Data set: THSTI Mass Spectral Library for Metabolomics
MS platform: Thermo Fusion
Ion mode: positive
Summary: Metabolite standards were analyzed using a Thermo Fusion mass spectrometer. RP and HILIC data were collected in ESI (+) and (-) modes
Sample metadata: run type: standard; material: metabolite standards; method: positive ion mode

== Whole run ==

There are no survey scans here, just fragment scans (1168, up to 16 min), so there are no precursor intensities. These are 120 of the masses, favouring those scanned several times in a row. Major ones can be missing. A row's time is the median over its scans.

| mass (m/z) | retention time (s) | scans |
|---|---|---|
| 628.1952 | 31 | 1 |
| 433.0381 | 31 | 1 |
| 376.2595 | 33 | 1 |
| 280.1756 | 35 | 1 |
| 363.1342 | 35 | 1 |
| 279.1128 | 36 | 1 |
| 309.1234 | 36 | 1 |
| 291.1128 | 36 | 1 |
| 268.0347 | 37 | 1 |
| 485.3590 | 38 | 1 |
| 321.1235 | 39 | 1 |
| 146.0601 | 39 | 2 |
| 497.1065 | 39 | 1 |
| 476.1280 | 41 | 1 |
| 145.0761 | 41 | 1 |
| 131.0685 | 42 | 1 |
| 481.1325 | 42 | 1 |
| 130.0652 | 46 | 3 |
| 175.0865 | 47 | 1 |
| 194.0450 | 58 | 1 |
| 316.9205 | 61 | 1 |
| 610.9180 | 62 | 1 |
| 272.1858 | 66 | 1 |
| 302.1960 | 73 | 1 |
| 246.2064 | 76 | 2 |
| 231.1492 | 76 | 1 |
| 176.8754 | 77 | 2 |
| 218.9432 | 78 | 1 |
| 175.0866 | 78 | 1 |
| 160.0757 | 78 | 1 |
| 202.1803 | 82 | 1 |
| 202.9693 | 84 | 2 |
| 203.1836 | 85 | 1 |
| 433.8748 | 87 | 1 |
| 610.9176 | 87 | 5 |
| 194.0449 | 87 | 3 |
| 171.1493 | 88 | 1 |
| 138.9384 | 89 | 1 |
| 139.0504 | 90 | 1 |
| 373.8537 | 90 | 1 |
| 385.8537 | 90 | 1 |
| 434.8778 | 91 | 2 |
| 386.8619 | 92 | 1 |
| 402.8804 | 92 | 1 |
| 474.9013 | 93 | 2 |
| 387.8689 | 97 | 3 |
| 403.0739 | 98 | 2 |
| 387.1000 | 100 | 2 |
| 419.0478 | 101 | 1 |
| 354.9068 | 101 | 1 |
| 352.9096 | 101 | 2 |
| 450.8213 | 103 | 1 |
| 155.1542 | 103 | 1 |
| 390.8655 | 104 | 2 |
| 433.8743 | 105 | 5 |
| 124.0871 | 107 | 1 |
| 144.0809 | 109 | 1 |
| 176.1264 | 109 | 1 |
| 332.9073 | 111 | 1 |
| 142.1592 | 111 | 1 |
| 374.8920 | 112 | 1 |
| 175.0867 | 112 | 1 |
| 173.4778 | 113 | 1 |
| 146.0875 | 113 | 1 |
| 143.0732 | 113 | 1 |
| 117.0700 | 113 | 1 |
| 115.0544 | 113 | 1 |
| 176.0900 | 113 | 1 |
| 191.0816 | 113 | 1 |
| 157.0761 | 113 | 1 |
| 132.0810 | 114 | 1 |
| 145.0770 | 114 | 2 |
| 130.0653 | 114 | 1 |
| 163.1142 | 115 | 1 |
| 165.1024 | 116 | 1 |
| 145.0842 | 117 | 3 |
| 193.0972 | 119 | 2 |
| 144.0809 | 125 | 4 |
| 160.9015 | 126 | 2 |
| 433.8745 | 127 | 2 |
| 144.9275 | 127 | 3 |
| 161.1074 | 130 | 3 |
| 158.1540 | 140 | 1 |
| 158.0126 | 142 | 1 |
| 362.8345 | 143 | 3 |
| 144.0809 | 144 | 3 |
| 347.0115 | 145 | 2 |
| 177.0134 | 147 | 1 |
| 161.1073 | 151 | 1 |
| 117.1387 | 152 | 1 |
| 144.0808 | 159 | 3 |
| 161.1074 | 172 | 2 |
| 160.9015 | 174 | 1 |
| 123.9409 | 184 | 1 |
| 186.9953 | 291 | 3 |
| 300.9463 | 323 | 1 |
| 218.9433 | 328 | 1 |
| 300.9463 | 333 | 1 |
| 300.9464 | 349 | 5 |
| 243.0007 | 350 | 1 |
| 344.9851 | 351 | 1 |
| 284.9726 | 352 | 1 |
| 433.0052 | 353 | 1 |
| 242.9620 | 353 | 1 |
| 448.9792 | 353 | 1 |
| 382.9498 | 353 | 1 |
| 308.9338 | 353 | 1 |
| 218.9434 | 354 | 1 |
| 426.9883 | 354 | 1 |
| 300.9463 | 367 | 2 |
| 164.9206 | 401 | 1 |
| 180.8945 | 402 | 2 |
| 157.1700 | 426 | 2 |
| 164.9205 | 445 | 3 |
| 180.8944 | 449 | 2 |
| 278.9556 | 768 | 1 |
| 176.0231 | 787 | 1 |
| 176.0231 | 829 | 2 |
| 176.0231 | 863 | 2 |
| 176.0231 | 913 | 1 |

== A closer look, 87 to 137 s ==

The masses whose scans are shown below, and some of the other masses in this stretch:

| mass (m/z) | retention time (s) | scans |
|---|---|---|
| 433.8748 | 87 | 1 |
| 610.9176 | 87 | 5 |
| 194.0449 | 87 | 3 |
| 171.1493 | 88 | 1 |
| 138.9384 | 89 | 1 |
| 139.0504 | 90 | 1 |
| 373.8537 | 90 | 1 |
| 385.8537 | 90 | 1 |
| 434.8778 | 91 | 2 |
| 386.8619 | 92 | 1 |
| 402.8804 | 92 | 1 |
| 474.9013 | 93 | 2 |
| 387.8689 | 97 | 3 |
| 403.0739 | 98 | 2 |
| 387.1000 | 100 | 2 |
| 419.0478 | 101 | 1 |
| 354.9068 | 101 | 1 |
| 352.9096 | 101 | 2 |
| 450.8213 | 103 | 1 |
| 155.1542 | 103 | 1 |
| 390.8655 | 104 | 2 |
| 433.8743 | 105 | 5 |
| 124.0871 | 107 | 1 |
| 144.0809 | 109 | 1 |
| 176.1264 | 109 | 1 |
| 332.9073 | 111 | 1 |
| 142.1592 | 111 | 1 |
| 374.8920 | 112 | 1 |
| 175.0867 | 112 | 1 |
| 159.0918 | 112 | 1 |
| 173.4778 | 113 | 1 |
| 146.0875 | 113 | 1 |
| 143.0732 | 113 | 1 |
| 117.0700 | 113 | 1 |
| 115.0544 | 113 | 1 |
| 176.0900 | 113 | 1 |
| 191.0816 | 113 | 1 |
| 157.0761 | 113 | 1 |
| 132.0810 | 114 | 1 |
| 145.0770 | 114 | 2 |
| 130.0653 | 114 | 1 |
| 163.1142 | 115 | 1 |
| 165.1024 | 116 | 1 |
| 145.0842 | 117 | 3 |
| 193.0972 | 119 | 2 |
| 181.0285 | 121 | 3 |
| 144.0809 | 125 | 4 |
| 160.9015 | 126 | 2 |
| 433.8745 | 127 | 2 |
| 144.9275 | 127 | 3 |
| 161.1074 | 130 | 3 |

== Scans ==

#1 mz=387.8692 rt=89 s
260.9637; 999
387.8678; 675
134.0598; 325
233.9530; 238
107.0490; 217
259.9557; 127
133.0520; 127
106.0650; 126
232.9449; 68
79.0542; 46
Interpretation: Low-mass fragments fit 107.0490 C7H7O+, 106.0650 C7H8N+.

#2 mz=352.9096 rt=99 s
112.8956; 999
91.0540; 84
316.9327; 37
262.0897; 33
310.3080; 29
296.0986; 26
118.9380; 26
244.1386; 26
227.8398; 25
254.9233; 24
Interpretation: Reads as inorganic or metal-containing ion.

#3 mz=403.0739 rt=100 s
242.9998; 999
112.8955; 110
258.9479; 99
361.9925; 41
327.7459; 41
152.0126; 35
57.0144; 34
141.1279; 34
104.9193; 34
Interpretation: Tentative formulas, best first: C14H19N4O6S2+ 0.20.

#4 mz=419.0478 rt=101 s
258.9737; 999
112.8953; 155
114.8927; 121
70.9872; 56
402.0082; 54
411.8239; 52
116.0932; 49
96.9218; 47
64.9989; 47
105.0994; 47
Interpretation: Reads as inorganic or metal-containing ion.

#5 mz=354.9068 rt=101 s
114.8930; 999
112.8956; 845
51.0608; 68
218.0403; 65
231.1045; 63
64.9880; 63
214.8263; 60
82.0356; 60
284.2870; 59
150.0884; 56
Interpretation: Reads as inorganic or metal-containing ion.

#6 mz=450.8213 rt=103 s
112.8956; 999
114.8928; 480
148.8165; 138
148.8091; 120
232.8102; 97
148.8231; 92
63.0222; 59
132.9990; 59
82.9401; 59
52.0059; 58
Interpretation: Reads as inorganic or metal-containing ion.

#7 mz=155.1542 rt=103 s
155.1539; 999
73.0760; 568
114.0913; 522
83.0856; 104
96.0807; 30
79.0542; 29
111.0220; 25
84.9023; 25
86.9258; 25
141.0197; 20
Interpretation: Composition C9H19N2+; not identified further. Likely class: Organonitrogen compounds.
Structure candidates for C9H18N2 [M+H]+, most likely first:
N'-cyclohexyl-N,N-dimethylmethanimidamide, CN(C)C=NC1CCCCC1 14%
N'-cyclohexylpropanimidamide, CCC(N)=NC1CCCCC1 11%
N-cyclohexyl-N-methylethanimidamide, CC(=N)N(C)C1CCCCC1 3%
none of these 72%
Peak formulas, by exact mass:
155.1539 C9H19N2+ (precursor)
96.0807 C6H10N+
83.0856 C6H11+
79.0542 C6H7+
73.0760 C3H9N2+

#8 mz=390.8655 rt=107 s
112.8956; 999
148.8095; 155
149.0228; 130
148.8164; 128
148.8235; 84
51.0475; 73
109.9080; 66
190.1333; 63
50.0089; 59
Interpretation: Reads as inorganic or metal-containing ion.

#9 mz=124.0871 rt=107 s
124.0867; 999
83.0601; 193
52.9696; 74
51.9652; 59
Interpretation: Composition C6H10N3+; not identified further.
Peak formulas, by exact mass:
124.0867 C6H10N3+ (precursor)
83.0601 C4H7N2+

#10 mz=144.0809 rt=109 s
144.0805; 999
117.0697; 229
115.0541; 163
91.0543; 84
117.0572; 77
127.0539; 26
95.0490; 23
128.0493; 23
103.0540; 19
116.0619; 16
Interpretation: Composition C10H10N+; not identified further. Likely class: Indoles and derivatives.
Peak formulas, by exact mass:
144.0805 C10H10N+ (precursor)
128.0493 C9H6N+
127.0539 C10H7+
117.0697 C9H9+
117.0572 C8H7N+•
115.0541 C9H7+
103.0540 C8H7+
91.0543 C7H7+

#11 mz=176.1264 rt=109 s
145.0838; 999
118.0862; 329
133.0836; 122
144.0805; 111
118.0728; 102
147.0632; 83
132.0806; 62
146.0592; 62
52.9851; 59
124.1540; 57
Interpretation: Ion formula probably C11H15N2+. The selected precursor is its M+1 isotope peak.

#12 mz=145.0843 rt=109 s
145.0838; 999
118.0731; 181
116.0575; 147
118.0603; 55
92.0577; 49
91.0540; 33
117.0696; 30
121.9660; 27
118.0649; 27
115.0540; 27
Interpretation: Composition C10H10N+; not identified further. The selected precursor is its M+1 isotope peak.

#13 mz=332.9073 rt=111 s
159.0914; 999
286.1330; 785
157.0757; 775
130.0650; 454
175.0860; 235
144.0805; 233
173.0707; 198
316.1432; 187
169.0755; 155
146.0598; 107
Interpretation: Low-mass fragments fit 130.0650 C9H8N+.

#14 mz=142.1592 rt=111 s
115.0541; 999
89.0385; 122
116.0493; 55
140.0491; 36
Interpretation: Ion formula probably C9H20N+. Some main peaks are unassigned, so the spectrum may be mixed.

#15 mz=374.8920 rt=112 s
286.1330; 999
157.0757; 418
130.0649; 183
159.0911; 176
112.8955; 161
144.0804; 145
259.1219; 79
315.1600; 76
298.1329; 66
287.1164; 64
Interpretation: Low-mass fragments fit 157.0757 C10H9N2+, 144.0804 C10H10N+, 130.0649 C9H8N+.

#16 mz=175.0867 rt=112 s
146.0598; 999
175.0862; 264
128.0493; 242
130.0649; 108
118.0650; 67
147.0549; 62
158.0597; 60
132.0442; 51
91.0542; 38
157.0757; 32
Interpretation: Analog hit: 3-methyl-3,4-dihydro-1H-1,4-benzodiazepine-2,5-dione | CC1N=C(O)c2ccccc2N=C1O | [M+H]+ | delta -15.9949 | -O. Likely C10H10N2O, observed as [M+H]+. The link is tentative.
Peak formulas, by exact mass:
175.0862 C10H11N2O+ (precursor)
158.0597 C10H8NO+
157.0757 C10H9N2+
147.0549 C8H7N2O+
146.0598 C9H8NO+
132.0442 C8H6NO+
130.0649 C9H8N+
128.0493 C9H6N+
118.0650 C8H8N+
91.0542 C7H7+

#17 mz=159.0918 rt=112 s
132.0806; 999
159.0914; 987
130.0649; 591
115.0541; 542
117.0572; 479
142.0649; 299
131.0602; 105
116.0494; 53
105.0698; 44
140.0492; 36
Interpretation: Composition C10H11N2+; not identified further. Likely class: Indoles and derivatives.
Peak formulas, by exact mass:
159.0914 C10H11N2+ (precursor)
142.0649 C10H8N+
132.0806 C9H10N+
131.0602 C8H7N2+
130.0649 C9H8N+
117.0572 C8H7N+•
116.0494 C8H6N+
115.0541 C9H7+
105.0698 C8H9+

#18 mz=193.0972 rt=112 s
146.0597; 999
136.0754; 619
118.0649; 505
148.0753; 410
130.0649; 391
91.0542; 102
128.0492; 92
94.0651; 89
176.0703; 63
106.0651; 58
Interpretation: [M+H]+ of C10H12N2O2, probably N-(2-acetylphenyl)-2-aminoacetamide, CC(=O)c1ccccc1NC(=O)CN.
Structure candidates for C10H12N2O2 [M+H]+, most likely first:
N-(2-acetylphenyl)-2-aminoacetamide, CC(=O)c1ccccc1NC(=O)CN 74%
none of these 26%
Peak formulas, by exact mass:
176.0703 C10H10NO2+
148.0753 C9H10NO+
146.0597 C9H8NO+
136.0754 C8H10NO+ (*Nc1ccccc1C(C)=O)
130.0649 C9H8N+
128.0492 C9H6N+
118.0649 C8H8N+
106.0651 C7H8N+
94.0651 C6H8N+
91.0542 C7H7+

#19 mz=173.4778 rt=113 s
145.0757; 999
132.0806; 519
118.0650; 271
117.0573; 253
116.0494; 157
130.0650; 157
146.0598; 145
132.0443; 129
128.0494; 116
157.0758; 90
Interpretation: Not annotated.

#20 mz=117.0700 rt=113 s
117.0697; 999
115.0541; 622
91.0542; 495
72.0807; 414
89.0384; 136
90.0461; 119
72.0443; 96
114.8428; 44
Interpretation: Composition C9H9+; not identified further.

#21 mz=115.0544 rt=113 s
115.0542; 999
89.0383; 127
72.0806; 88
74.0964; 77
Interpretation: Ion formula probably C9H7+.

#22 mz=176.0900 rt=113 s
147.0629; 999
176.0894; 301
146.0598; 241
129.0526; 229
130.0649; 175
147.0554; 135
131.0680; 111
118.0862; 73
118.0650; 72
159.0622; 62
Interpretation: Composition C10H11N2O+; not identified further. The selected precursor is its M+1 isotope peak.

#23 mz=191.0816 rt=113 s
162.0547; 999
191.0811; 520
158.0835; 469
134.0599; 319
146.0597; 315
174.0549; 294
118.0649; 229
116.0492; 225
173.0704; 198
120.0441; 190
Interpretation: Ion C10H11N2O2+, likely [M+H]+ of C10H10N2O2; structure open.
Peak formulas, by exact mass:
191.0811 C10H11N2O2+ (precursor)
174.0549 C10H8NO2+
173.0704 C10H9N2O+
162.0547 C9H8NO2+
146.0597 C9H8NO+
134.0599 C8H8NO+
120.0441 C7H6NO+
118.0649 C8H8N+
116.0492 C8H6N+

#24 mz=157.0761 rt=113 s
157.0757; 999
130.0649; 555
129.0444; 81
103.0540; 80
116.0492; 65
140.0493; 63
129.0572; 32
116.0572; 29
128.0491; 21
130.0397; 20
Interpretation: Comes out with scan 16, and the two masses fit one molecule, C10H10N2O, as [M+H]+ there and [M+H-H2O]+ here. The ion is then C10H9N2+.
Peak formulas, by exact mass:
157.0757 C10H9N2+ (precursor)
140.0493 C10H6N+
130.0649 C9H8N+
129.0444 C8H5N2+
116.0492 C8H6N+
103.0540 C8H7+

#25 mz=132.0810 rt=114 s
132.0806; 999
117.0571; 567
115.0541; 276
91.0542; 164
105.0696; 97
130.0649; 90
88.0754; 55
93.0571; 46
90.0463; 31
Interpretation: Composition C9H10N+; not identified further. May be an in-source fragment.
Peak formulas, by exact mass:
132.0806 C9H10N+ (precursor)
117.0571 C8H7N+•
115.0541 C9H7+
105.0696 C8H9+
91.0542 C7H7+

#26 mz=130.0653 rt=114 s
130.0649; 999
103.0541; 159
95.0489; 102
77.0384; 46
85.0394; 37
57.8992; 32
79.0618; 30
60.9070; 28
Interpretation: Composition C9H8N+; not identified further.

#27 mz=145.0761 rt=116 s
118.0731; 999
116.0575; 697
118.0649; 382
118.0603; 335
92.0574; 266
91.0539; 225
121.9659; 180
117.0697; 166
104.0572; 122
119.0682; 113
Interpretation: Neutral losses: HCN to 118.0649. Low-mass fragments fit 118.0649 C8H8N+, 117.0697 C9H9+, 91.0539 C7H7+.

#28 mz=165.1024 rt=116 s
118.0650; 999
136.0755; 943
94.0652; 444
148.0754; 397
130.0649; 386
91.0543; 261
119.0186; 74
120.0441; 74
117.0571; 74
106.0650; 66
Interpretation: [M+H]+ of C9H12N2O, probably Kynuramine, NCCC(=O)c1ccccc1N. Likely class: Organooxygen compounds.
Structure candidates for C9H12N2O [M+H]+, most likely first:
Kynuramine, NCCC(=O)c1ccccc1N 79%
none of these 21%
Peak formulas, by exact mass:
148.0754 C9H10NO+
136.0755 C8H10NO+
130.0649 C9H8N+
120.0441 C7H6NO+
118.0650 C8H8N+
106.0650 C7H8N+
94.0652 C6H8N+ (*c1ccccc1N)
91.0543 C7H7+

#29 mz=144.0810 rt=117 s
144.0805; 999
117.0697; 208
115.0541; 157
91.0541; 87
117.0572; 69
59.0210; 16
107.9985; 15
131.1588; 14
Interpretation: Composition C10H10N+; not identified further.
Peak formulas, by exact mass:
144.0805 C10H10N+ (precursor)
117.0697 C9H9+
117.0572 C8H7N+•
115.0541 C9H7+
91.0541 C7H7+

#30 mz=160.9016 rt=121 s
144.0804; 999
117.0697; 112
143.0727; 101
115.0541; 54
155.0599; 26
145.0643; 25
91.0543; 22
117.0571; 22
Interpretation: Unknown.

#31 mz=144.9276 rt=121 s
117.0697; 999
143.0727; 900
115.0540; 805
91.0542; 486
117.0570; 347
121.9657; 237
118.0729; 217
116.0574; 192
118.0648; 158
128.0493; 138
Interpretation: Unassigned.

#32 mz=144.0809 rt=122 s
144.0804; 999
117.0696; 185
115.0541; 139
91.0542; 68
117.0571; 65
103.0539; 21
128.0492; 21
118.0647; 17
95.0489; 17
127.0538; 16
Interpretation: Composition C10H10N+; not identified further. Likely class: Indoles and derivatives.
Peak formulas, by exact mass:
144.0804 C10H10N+ (precursor)
128.0492 C9H6N+
127.0538 C10H7+
118.0647 C8H8N+
117.0696 C9H9+
117.0571 C8H7N+•
115.0541 C9H7+
103.0539 C8H7+
91.0542 C7H7+

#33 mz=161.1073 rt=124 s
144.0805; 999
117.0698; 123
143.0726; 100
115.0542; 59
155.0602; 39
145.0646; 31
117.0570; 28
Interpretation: C10H12N2, seen as [M+H]+. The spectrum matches Tryptamine, NCCc1c[nH]c2ccccc12 (MSI level 2). Belongs to Organoheterocyclic compounds > Indoles and derivatives.
Peak formulas, by exact mass:
144.0805 C10H10N+
143.0726 C10H9N+•
117.0698 C9H9+
115.0542 C9H7+

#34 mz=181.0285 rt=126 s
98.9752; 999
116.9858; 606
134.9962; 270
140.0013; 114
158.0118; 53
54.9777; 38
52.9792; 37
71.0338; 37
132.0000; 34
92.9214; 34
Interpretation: Reads as calcium adduct ion (CaC6H9N2O2+).

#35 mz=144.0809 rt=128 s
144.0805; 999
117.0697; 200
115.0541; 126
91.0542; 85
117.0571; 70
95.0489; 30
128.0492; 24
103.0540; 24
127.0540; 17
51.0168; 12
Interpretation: Elutes with scan 33, and the two masses fit one molecule, C10H12N2, as [M+H]+ there and [M+H-NH3]+ here. That would make the ion C10H10N+.
Peak formulas, by exact mass:
144.0805 C10H10N+ (precursor)
128.0492 C9H6N+
127.0540 C10H7+
117.0697 C9H9+
117.0571 C8H7N+•
115.0541 C9H7+
103.0540 C8H7+
91.0542 C7H7+

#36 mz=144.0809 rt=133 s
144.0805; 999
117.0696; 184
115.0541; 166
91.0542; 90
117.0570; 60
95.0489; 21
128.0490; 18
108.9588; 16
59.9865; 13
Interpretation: Elutes with scan 33, and together they fit one molecule, C10H12N2, as [M+H]+ there and [M+H-NH3]+ here. So this ion is probably C10H10N+.
Peak formulas, by exact mass:
144.0805 C10H10N+ (precursor)
128.0490 C9H6N+
117.0696 C9H9+
117.0570 C8H7N+•
115.0541 C9H7+
91.0542 C7H7+

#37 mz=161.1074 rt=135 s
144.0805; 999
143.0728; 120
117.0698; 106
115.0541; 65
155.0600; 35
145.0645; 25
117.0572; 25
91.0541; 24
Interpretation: [M+H]+, C10H12N2, c1[nH]c2ccccc2c1CCN, Tryptamine [level 2]. Class: Indoles and derivatives.
Peak formulas, by exact mass:
144.0805 C10H10N+
143.0728 C10H9N+•
117.0698 C9H9+
115.0541 C9H7+
91.0541 C7H7+

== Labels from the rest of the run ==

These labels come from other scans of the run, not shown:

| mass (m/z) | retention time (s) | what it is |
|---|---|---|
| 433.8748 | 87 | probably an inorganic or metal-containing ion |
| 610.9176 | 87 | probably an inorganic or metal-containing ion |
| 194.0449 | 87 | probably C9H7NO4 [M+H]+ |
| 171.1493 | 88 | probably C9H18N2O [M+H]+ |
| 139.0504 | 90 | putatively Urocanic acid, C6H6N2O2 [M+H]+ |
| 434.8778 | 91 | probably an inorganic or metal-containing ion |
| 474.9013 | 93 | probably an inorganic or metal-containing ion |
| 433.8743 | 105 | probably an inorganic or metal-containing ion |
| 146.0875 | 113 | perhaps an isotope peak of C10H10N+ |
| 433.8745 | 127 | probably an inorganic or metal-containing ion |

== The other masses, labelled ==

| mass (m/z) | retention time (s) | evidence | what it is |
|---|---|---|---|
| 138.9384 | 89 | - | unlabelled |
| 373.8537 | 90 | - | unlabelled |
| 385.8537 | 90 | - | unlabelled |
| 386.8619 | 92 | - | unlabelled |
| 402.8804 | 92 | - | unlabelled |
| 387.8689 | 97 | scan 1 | unlabelled |
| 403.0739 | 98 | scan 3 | unlabelled |
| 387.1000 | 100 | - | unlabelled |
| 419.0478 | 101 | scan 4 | probably an inorganic or metal-containing ion |
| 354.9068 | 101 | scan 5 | probably an inorganic or metal-containing ion |
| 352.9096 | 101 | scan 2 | probably an inorganic or metal-containing ion |
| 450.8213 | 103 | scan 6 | probably an inorganic or metal-containing ion |
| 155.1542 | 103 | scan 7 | C9H19N2+ |
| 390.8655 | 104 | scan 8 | probably an inorganic or metal-containing ion |
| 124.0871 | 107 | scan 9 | C6H10N3+ |
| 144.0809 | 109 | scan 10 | C10H10N+ |
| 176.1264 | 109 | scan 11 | perhaps an isotope peak of C11H15N2+ |
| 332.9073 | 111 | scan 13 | unlabelled |
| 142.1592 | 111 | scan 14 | tentatively C9H20N+ (the spectrum may be mixed) |
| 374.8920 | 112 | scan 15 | unlabelled |
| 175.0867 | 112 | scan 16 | probably C10H10N2O [M+H]+ |
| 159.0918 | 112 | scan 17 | C10H11N2+ |
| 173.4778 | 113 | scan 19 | unlabelled |
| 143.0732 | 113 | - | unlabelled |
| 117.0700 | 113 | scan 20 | probably C9H9+ |
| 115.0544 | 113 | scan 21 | tentatively C9H7+ |
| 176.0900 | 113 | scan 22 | perhaps an isotope peak of C10H11N2O+ |
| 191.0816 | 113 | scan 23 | probably C10H10N2O2 [M+H]+ |
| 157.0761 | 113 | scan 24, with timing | probably [M+H-H2O]+ of the molecule that gives 175.0867 (C10H10N2O) |
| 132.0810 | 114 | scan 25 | C9H10N+ |
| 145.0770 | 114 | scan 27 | unlabelled |
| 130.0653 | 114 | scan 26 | probably C9H8N+ |
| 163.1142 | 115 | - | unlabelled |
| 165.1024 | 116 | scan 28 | likely Kynuramine, C9H12N2O [M+H]+ |
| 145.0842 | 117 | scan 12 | perhaps an isotope peak of C10H10N+ |
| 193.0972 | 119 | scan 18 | likely N-(2-acetylphenyl)-2-aminoacetamide, C10H12N2O2 [M+H]+ |
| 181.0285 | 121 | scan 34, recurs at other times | probably a calcium adduct ion (perhaps background, or a peak's tail) |
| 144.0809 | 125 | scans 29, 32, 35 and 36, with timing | probably [M+H-NH3]+ of the molecule that gives 161.1074 (putatively Tryptamine) |
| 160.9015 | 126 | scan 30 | unlabelled |
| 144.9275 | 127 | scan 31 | unlabelled |
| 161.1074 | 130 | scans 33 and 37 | putatively Tryptamine, C10H12N2 [M+H]+ |

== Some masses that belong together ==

- At 112 s, 2 masses probably come from one molecule, C10H10N2O: 175.0867 [M+H]+ and 157.0761 [M+H-H2O]+.
- At 130 s, 2 masses probably come from one molecule, putatively Tryptamine (C10H12N2): 161.1074 [M+H]+ and 144.0809 [M+H-NH3]+.